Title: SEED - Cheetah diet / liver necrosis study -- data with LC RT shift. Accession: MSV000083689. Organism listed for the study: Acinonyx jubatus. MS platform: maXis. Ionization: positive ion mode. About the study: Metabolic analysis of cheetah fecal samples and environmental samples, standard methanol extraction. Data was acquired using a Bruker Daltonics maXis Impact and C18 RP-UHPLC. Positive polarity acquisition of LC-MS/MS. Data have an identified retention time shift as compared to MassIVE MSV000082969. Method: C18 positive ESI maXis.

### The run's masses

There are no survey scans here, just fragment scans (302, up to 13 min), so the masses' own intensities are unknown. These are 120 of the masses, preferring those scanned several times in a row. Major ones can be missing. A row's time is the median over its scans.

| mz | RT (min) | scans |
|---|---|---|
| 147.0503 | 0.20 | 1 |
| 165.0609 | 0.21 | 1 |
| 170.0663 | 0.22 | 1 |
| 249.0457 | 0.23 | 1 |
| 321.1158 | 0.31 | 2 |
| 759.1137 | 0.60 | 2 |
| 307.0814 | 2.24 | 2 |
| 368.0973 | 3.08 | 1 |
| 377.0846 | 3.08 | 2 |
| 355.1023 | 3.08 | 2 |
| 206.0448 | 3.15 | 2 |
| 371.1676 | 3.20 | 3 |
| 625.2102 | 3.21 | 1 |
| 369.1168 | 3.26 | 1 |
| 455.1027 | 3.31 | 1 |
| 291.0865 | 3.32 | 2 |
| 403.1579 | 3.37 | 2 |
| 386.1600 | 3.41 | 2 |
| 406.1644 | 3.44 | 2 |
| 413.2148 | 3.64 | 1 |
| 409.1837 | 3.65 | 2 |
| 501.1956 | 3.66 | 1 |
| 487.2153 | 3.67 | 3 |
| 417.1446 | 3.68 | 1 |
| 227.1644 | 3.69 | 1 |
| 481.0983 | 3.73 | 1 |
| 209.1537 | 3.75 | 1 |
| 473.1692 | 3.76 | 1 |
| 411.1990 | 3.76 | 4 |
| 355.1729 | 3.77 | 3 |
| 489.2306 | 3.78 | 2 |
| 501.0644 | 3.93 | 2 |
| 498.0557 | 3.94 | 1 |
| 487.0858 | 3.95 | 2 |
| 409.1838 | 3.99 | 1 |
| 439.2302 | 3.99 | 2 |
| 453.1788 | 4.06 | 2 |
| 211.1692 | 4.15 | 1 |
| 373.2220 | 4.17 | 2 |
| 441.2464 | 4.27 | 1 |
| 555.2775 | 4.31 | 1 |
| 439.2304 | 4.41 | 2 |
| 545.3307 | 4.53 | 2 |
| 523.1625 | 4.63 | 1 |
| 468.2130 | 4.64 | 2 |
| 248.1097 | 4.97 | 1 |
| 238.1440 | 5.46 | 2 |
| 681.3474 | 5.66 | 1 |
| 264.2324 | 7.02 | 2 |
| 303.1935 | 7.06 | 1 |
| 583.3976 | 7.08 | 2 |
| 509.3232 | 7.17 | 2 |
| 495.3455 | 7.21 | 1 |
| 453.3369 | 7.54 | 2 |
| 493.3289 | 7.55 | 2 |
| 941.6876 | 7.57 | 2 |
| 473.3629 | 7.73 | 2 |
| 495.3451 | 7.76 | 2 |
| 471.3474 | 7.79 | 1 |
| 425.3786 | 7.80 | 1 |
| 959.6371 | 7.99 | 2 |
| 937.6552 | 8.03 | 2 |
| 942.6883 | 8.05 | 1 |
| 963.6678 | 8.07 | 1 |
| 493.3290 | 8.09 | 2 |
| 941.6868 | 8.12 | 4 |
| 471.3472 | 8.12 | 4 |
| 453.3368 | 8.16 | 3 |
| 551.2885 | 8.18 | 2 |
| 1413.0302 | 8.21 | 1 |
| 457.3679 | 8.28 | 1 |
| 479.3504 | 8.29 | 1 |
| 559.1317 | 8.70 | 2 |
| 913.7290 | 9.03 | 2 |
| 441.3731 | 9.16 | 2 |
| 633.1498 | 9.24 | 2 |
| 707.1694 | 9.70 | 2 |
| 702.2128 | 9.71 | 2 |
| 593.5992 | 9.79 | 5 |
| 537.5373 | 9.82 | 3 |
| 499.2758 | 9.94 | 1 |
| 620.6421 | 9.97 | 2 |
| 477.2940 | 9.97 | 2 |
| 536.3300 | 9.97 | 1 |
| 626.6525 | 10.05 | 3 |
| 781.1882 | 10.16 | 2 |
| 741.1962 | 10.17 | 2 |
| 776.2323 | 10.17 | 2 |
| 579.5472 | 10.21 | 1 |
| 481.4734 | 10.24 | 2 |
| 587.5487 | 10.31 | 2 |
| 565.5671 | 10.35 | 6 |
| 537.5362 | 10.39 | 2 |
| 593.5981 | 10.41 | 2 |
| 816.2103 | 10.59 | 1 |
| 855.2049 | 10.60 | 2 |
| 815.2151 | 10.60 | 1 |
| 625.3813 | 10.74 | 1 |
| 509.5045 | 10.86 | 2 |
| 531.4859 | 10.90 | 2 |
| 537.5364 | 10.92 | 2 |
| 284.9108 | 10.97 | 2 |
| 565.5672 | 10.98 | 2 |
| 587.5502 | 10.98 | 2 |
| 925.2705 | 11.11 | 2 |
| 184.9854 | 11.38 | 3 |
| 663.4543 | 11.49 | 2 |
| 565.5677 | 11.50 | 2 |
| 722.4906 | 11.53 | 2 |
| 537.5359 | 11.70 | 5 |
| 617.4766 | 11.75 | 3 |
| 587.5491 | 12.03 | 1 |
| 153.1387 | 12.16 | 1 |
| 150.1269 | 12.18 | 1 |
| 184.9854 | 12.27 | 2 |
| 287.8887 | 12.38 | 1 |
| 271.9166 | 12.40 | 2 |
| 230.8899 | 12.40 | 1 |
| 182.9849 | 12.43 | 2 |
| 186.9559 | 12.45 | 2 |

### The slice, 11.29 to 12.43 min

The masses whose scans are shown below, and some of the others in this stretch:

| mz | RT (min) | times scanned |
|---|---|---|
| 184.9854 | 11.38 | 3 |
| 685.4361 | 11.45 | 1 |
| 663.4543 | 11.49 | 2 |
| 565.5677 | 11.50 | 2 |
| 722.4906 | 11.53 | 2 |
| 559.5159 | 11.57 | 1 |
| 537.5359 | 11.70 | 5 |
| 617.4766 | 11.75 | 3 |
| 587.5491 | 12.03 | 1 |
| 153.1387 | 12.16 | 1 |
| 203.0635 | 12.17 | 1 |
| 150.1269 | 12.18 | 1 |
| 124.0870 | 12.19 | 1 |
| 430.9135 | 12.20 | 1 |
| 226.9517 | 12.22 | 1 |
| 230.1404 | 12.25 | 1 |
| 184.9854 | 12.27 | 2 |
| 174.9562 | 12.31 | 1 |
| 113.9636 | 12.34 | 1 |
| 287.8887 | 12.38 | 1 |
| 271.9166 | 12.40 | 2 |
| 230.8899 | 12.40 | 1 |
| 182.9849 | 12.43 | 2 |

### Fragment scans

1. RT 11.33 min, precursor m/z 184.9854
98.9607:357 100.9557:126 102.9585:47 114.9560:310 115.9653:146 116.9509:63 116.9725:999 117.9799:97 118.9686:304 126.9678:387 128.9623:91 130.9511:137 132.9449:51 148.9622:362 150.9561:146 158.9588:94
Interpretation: Reads as inorganic or metal-containing ion.

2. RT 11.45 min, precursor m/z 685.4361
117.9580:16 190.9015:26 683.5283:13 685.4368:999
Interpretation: Tentative composition C42H63NaO4P+. This scan alone may not settle the call.

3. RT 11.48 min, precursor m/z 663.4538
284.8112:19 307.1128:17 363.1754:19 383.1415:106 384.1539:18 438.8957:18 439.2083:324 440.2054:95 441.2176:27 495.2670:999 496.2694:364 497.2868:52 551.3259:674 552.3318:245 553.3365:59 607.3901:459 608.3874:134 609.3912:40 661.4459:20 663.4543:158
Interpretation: Level 2: Tris(2,4-di-tert-butylphenyl)phosphate | C42H63O4P | [M+H]+ | CC(C)(C)c1ccc(OP(=O)(Oc2ccc(C(C)(C)C)cc2C(C)(C)C)Oc2ccc(C(C)(C)C)cc2C(C)(C)C)c(C(C)(C)C)c1. Belongs to Organic acids and derivatives > Organic phosphoric acids and derivatives.
Fragment ions: 383.1415 C22H24O4P+ | 495.2670 C30H40O4P+ | 551.3259 C34H48O4P+ | 607.3901 C38H56O4P+ (loss of C4H8) | 663.4543 C42H64O4P+ precursor

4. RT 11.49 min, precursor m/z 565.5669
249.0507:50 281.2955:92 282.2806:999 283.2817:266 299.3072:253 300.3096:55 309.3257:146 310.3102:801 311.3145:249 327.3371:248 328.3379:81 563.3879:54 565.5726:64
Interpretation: Likely N-[2-(hexadecanoylamino)ethyl]octadecanamide, CCCCCCCCCCCCCCCCCC(=O)NCCNC(=O)CCCCCCCCCCCCCCC or a close isomer (C36H72N2O2, [M+H]+). Class: Fatty Acyls.
Fragment ions: 281.2955 C18H37N2+ | 282.2806 C18H36NO+ | 299.3072 C18H39N2O+ | 309.3257 C20H41N2+ | 310.3102 C20H40NO+ | 327.3371 C20H43N2O+ | 565.5726 C36H73N2O2+ precursor

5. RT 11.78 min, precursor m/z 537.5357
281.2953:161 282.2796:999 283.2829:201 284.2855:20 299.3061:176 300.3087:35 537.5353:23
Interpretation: Tentatively N-[2-(hexadecanoylamino)ethyl]hexadecanamide, CCCCCCCCCCCCCCCC(=O)NCCNC(=O)CCCCCCCCCCCCCCC or a related isomer (C34H68N2O2, [M+H]+). Class: Fatty Acyls.
Fragment ions: 281.2953 C18H37N2+ | 282.2796 C18H36NO+ | 299.3061 C18H39N2O+ | 537.5353 C34H69N2O2+ precursor

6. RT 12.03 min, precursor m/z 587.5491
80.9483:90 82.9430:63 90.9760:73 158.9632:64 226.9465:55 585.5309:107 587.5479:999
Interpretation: Reads as inorganic or metal-containing ion.

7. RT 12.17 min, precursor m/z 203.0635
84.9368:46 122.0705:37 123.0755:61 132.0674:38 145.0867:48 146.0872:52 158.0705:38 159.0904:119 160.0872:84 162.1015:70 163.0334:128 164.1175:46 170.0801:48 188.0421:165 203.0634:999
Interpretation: Ion formula C11H11N2S+; adduct and structure open. This scan alone may not settle the call.

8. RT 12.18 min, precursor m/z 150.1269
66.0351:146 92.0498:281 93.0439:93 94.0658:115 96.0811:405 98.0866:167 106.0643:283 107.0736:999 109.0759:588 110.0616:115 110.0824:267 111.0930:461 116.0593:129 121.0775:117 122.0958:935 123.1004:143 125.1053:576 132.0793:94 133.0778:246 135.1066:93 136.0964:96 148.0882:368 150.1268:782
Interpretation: Ion formula C10H16N+; adduct and structure open.

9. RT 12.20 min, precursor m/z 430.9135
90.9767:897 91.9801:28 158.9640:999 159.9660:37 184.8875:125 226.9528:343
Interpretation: Reads as salt cluster ion.

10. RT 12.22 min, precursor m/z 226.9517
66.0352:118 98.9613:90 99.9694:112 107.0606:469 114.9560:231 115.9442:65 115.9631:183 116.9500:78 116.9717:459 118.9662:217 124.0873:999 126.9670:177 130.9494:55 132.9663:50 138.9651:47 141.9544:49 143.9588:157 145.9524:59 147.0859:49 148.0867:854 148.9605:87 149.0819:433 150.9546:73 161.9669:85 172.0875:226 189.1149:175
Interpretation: Reads as salt cluster ion. This scan alone may not settle the call.

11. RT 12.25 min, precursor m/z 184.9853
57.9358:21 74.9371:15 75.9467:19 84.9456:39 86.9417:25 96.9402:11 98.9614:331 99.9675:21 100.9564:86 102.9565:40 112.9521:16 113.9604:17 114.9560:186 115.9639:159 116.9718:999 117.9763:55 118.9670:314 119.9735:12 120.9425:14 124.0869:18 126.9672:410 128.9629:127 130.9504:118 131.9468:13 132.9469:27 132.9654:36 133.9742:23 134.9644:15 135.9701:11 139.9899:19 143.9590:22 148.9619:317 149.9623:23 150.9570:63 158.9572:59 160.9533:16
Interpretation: Reads as inorganic or metal-containing ion.

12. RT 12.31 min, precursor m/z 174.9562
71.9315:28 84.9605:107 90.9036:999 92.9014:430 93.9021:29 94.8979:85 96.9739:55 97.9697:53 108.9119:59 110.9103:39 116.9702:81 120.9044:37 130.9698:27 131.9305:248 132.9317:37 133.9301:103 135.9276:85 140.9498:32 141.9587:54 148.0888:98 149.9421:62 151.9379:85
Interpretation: Reads as inorganic or metal-containing ion.

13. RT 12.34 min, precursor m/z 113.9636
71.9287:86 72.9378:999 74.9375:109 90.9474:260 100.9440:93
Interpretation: Reads as inorganic or metal-containing ion.

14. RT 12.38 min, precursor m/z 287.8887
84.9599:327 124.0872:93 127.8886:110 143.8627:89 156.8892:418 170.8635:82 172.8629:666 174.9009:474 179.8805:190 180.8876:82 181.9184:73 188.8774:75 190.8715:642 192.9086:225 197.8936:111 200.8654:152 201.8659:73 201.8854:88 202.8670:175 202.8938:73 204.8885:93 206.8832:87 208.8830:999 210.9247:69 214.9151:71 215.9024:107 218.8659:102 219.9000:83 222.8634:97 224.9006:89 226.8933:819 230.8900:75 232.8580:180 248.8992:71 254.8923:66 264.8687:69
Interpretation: Reads as inorganic or metal-containing ion.

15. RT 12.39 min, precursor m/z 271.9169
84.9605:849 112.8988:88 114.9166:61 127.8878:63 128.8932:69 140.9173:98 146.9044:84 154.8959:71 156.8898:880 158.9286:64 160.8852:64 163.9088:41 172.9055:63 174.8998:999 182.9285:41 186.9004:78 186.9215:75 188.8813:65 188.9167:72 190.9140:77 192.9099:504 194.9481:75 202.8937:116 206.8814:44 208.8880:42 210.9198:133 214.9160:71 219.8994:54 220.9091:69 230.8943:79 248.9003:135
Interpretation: Reads as inorganic or metal-containing ion.

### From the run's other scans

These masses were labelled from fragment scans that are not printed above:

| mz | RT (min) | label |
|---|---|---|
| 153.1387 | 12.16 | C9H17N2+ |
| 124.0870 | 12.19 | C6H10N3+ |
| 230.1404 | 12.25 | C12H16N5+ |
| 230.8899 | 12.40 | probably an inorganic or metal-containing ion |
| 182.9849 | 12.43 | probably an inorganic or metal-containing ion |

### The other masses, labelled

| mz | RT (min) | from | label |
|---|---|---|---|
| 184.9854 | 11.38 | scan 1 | probably an inorganic or metal-containing ion |
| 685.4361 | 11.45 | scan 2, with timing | probably [M+Na]+ of the molecule that gives 663.4543 (putatively Tris(2,4-di-tert-butylphenyl)phosphate), usually a lab contaminant |
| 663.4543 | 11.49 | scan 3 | putatively Tris(2,4-di-tert-butylphenyl)phosphate, C42H63O4P [M+H]+, usually a lab contaminant |
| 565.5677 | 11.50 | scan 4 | likely N-[2-(hexadecanoylamino)ethyl]octadecanamide or an isomer, C36H72N2O2 [M+H]+, usually a lab contaminant |
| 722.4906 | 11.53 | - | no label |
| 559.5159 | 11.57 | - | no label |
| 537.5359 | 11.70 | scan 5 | tentatively N-[2-(hexadecanoylamino)ethyl]hexadecanamide or an isomer, C34H68N2O2 [M+H]+, usually a lab contaminant |
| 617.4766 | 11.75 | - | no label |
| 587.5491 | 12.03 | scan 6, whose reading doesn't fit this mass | no label |
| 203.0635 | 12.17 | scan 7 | probably C11H11N2S+ |
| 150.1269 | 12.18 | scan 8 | probably C10H16N+ |
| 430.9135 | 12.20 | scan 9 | probably a salt cluster ion |
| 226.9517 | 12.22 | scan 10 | probably a salt cluster ion |
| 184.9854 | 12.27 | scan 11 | probably an inorganic or metal-containing ion |
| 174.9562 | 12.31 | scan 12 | probably an inorganic or metal-containing ion |
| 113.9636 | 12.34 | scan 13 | probably an inorganic or metal-containing ion |
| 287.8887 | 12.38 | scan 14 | probably an inorganic or metal-containing ion |
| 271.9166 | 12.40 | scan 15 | probably an inorganic or metal-containing ion |

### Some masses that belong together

- At 11.49 min, 2 masses probably come from one molecule, putatively Tris(2,4-di-tert-butylphenyl)phosphate (C42H63O4P), usually a lab contaminant: 663.4543 [M+H]+ and 685.4361 [M+Na]+.